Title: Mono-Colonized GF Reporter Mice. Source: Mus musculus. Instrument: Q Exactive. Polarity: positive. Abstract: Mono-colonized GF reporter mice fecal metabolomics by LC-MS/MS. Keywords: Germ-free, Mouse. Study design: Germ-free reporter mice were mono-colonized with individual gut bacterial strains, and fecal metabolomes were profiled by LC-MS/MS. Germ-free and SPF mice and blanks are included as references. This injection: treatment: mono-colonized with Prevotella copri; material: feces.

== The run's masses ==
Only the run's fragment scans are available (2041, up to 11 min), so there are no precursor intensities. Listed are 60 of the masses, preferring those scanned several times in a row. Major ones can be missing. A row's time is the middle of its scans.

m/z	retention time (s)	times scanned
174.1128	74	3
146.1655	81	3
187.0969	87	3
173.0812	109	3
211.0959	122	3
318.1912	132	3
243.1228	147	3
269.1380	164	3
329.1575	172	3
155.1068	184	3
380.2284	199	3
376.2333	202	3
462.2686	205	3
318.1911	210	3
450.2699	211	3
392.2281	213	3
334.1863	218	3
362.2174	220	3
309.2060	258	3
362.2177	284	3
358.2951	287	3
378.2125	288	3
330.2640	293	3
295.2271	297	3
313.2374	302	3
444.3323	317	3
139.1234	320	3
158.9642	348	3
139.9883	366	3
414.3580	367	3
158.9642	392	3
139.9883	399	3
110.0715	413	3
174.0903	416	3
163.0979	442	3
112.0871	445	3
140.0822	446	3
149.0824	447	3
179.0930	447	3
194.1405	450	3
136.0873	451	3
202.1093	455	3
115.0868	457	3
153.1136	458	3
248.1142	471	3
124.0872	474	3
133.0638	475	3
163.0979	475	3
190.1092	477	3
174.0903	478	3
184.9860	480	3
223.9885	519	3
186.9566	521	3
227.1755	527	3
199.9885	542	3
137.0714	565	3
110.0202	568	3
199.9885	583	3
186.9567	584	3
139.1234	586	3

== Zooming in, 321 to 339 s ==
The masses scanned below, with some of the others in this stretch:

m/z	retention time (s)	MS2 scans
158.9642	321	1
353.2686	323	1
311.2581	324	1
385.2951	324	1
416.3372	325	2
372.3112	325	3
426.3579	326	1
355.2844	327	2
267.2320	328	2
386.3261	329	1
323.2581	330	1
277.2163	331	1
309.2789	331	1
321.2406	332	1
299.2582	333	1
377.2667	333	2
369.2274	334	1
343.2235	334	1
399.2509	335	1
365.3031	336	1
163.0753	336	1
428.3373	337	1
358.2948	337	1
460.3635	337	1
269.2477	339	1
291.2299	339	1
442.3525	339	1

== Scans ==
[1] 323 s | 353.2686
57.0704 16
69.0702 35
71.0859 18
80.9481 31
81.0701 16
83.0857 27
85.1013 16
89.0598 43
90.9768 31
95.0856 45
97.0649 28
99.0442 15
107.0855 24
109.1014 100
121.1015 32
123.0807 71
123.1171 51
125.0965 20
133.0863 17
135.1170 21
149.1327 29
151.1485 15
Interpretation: Ion C21H37O4+, likely [M+H]+ of C21H36O4; structure open.
Peaks: 151.1485 C11H19+; 149.1327 C11H17+; 135.1170 C10H15+; 125.0965 C8H13O+; 123.1171 C9H15+; 109.1014 C8H13+; 107.0855 C8H11+; 99.0442 C5H7O2+; 97.0649 C6H9O+; 95.0856 C7H11+; 85.1013 C6H13+; 83.0857 C6H11+; 81.0701 C6H9+; 71.0859 C5H11+; 69.0702 C5H9+; 57.0704 C4H9+

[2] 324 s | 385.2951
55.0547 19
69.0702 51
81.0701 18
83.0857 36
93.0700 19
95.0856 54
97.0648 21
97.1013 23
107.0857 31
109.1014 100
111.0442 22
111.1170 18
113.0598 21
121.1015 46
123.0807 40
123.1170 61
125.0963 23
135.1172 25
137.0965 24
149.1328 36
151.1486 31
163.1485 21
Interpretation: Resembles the [M+H]+ spectrum of MG 16:1 (m/z 329.2686); the precursor differs by +C3H4O. (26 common, 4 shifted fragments) Likely C22H40O5, observed as [M+H]+. The link is tentative.
Peaks: 163.1485 C12H19+; 149.1328 C11H17+; 135.1172 C10H15+; 125.0963 C8H13O+; 123.1170 C9H15+; 113.0598 C6H9O2+; 111.1170 C8H15+; 109.1014 C8H13+; 107.0857 C8H11+; 97.1013 C7H13+; 97.0648 C6H9O+; 95.0856 C7H11+; 93.0700 C7H9+; 83.0857 C6H11+; 81.0701 C6H9+; 69.0702 C5H9+; 55.0547 C4H7+

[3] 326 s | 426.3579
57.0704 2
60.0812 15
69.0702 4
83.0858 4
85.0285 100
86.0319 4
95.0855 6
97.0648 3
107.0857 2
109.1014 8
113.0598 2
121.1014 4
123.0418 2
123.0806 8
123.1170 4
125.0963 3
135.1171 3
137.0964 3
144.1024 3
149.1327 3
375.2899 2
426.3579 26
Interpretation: acylcarnitine; CAR 18:1; C25H47NO4; [M+H]+.
Peaks: 426.3579 C25H48NO4+ precursor; 109.1014 C8H13+; 95.0855 C7H11+; 85.0285 C4H5O2+; 69.0702 C5H9+; 60.0812 C3H10N+

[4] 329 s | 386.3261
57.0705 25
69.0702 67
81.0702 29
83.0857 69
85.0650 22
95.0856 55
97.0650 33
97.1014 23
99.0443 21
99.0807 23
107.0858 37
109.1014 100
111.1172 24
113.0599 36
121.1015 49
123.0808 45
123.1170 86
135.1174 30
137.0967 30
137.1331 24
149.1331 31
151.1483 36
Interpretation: Ion C22H44NO4+, likely [M+NH4]+ of C22H40O4; structure open.
Peaks: 151.1483 C11H19+; 149.1331 C11H17+; 137.1331 C10H17+; 135.1174 C10H15+; 123.1170 C9H15+; 113.0599 C6H9O2+; 111.1172 C8H15+; 109.1014 C8H13+; 107.0858 C8H11+; 99.0807 C6H11O+; 99.0443 C5H7O2+; 97.1014 C7H13+; 97.0650 C6H9O+; 95.0856 C7H11+; 85.0650 C5H9O+; 83.0857 C6H11+; 81.0702 C6H9+; 69.0702 C5H9+; 57.0705 C4H9+

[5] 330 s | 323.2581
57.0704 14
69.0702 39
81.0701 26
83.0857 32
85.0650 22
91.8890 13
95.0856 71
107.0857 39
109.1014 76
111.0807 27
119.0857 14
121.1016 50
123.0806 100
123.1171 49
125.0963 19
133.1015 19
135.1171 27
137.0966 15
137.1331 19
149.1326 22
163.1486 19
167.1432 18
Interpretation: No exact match. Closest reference: MG 16:1 ([M+H-H2O]+ 311.2581), shifted by +12.0000 (+C). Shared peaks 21, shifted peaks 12. Ion formula C20H35O3+. The scaffold is a hypothesis.
Peaks: 167.1432 C11H19O+; 163.1486 C12H19+; 149.1326 C11H17+; 137.1331 C10H17+; 135.1171 C10H15+; 133.1015 C10H13+; 125.0963 C8H13O+; 123.1171 C9H15+; 119.0857 C9H11+; 111.0807 C7H11O+; 109.1014 C8H13+; 107.0857 C8H11+; 95.0856 C7H11+; 85.0650 C5H9O+; 83.0857 C6H11+; 81.0701 C6H9+; 69.0702 C5H9+; 57.0704 C4H9+

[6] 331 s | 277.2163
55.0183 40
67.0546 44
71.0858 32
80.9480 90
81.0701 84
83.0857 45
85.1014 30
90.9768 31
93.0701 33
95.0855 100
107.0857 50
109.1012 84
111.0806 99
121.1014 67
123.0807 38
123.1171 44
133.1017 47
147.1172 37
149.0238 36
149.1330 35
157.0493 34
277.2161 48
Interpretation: Ion formula C18H29O2+; adduct and structure open.
Peaks: 277.2161 C18H29O2+ precursor; 149.1330 C11H17+; 147.1172 C11H15+; 133.1017 C10H13+; 123.1171 C9H15+; 111.0806 C7H11O+; 109.1012 C8H13+; 107.0857 C8H11+; 95.0855 C7H11+; 93.0701 C7H9+; 85.1014 C6H13+; 83.0857 C6H11+; 81.0701 C6H9+; 71.0858 C5H11+; 67.0546 C5H7+; 55.0183 C3H3O+

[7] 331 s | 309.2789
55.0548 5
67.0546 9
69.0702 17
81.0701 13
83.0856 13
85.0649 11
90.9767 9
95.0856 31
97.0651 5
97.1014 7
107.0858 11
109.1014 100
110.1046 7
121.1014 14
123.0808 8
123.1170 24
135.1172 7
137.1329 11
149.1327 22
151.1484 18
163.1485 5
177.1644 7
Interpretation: Ion formula C20H37O2+; adduct and structure open.
Peaks: 177.1644 C13H21+; 163.1485 C12H19+; 151.1484 C11H19+; 149.1327 C11H17+; 137.1329 C10H17+; 135.1172 C10H15+; 123.1170 C9H15+; 109.1014 C8H13+; 107.0858 C8H11+; 97.1014 C7H13+; 97.0651 C6H9O+; 95.0856 C7H11+; 85.0649 C5H9O+; 83.0856 C6H11+; 81.0701 C6H9+; 69.0702 C5H9+; 67.0546 C5H7+; 55.0548 C4H7+

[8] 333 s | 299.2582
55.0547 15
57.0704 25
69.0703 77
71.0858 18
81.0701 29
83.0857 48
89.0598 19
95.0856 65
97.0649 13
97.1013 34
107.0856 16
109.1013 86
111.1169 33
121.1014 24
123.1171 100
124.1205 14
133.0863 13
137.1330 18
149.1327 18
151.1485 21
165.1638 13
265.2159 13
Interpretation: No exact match. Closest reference: FA 18:1 ([M+H]+ 283.2632), shifted by +15.9949 (+O). (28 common, 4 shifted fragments) Likely C18H34O3, observed as [M+H]+. Likely change: an extra oxygen (hydroxylated or oxidized form). The scaffold is a hypothesis.
Peaks: 265.2159 C17H29O2+; 151.1485 C11H19+; 149.1327 C11H17+; 137.1330 C10H17+; 123.1171 C9H15+; 111.1169 C8H15+; 109.1013 C8H13+; 107.0856 C8H11+; 97.1013 C7H13+; 97.0649 C6H9O+; 95.0856 C7H11+; 83.0857 C6H11+; 81.0701 C6H9+; 71.0858 C5H11+; 69.0703 C5H9+; 57.0704 C4H9+; 55.0547 C4H7+

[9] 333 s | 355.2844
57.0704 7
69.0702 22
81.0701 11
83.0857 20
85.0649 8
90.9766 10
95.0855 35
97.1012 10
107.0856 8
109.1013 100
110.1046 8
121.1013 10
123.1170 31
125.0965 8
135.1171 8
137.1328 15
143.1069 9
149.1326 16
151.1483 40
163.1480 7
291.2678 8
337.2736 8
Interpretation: Ion C21H39O4+, likely [M+H]+ of C21H38O4; structure open.
Peaks: 337.2736 C21H37O3+ (loss of H2O); 291.2678 C20H35O+ (loss of CH2O2 + H2O); 163.1480 C12H19+; 151.1483 C11H19+; 149.1326 C11H17+; 143.1069 C8H15O2+; 137.1328 C10H17+; 135.1171 C10H15+; 125.0965 C8H13O+; 123.1170 C9H15+; 109.1013 C8H13+; 107.0856 C8H11+; 97.1012 C7H13+; 95.0855 C7H11+; 85.0649 C5H9O+; 83.0857 C6H11+; 81.0701 C6H9+; 69.0702 C5H9+; 57.0704 C4H9+

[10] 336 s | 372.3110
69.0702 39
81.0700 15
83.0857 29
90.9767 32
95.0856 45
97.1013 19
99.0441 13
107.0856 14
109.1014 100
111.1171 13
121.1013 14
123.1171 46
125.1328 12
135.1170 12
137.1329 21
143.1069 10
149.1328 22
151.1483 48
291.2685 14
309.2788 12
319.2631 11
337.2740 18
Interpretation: Appears at about the same time as scan 9, and together they fit one molecule, C21H38O4, as [M+H]+ there and [M+NH4]+ here. The ion is then C21H42NO4+.
Peaks: 337.2740 C21H37O3+ (loss of H2O + NH3); 319.2631 C21H35O2+ (loss of 2 H2O + NH3); 309.2788 C20H37O2+ (loss of CH5NO2); 291.2685 C20H35O+; 151.1483 C11H19+; 149.1328 C11H17+; 143.1069 C8H15O2+; 137.1329 C10H17+; 135.1170 C10H15+; 125.1328 C9H17+; 123.1171 C9H15+; 111.1171 C8H15+; 109.1014 C8H13+; 107.0856 C8H11+; 99.0441 C5H7O2+; 97.1013 C7H13+; 95.0856 C7H11+; 83.0857 C6H11+; 81.0700 C6H9+; 69.0702 C5H9+

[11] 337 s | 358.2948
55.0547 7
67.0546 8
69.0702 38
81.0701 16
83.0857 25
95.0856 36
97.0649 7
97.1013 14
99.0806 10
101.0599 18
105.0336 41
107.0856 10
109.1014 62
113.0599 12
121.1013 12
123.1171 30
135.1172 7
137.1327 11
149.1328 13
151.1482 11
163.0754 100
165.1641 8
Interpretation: Ion C20H40NO4+, likely [M+NH4]+ of C20H36O4; structure open.
Peaks: 165.1641 C12H21+; 163.0754 C10H11O2+; 151.1482 C11H19+; 149.1328 C11H17+; 137.1327 C10H17+; 135.1172 C10H15+; 123.1171 C9H15+; 113.0599 C6H9O2+; 109.1014 C8H13+; 107.0856 C8H11+; 105.0336 C7H5O+; 101.0599 C5H9O2+; 99.0806 C6H11O+; 97.1013 C7H13+; 97.0649 C6H9O+; 95.0856 C7H11+; 83.0857 C6H11+; 81.0701 C6H9+; 69.0702 C5H9+; 67.0546 C5H7+; 55.0547 C4H7+

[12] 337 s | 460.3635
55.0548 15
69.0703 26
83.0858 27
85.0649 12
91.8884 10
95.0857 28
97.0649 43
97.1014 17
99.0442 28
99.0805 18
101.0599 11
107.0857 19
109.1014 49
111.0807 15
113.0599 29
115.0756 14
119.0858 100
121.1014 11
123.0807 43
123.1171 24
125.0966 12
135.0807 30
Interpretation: Ion formula C25H50NO6+; adduct and structure open. Another ion of the same compound would help confirm this.
Peaks: 135.0807 C9H11O+; 125.0966 C8H13O+; 123.1171 C9H15+; 119.0858 C9H11+; 115.0756 C6H11O2+; 113.0599 C6H9O2+; 111.0807 C7H11O+; 109.1014 C8H13+; 107.0857 C8H11+; 101.0599 C5H9O2+; 99.0805 C6H11O+; 99.0442 C5H7O2+; 97.1014 C7H13+; 97.0649 C6H9O+; 95.0857 C7H11+; 85.0649 C5H9O+; 83.0858 C6H11+; 69.0703 C5H9+; 55.0548 C4H7+

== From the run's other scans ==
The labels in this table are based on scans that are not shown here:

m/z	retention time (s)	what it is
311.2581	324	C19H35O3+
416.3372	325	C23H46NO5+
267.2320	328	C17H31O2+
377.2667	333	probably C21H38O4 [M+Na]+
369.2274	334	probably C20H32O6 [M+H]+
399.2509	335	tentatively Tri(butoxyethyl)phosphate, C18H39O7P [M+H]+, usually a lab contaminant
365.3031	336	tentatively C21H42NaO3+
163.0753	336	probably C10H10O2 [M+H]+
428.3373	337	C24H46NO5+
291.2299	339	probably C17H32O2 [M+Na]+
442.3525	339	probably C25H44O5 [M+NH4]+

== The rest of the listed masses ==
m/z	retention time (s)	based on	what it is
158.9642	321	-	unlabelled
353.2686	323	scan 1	probably C21H36O4 [M+H]+
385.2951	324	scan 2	probably C22H40O5 [M+H]+
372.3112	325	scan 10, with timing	probably [M+NH4]+ of the molecule that gives 355.2844 (C21H38O4)
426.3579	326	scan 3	CAR 18:1, C25H47NO4 [M+H]+
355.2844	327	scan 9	probably C21H38O4 [M+H]+
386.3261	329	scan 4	probably C22H40O4 [M+NH4]+
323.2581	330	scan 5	C20H35O3+
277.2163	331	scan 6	C18H29O2+
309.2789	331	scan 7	C20H37O2+
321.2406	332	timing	probably [M+Na]+ of the molecule that gives 299.2582 (C18H34O3)
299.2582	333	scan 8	probably C18H34O3 [M+H]+
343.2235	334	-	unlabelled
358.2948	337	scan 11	probably C20H36O4 [M+NH4]+
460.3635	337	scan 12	probably C25H50NO6+
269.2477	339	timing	probably [M+H]+ of the molecule that gives 291.2299 (C17H32O2)

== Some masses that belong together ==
- At 327 s, 2 masses probably come from one molecule, C21H38O4: 355.2844 [M+H]+ and 372.3112 [M+NH4]+.
- At 333 s, 2 masses probably come from one molecule, C18H34O3: 299.2582 [M+H]+ and 321.2406 [M+Na]+.
- At 339 s, 2 masses probably come from one molecule, C17H32O2: 291.2299 [M+Na]+ and 269.2477 [M+H]+.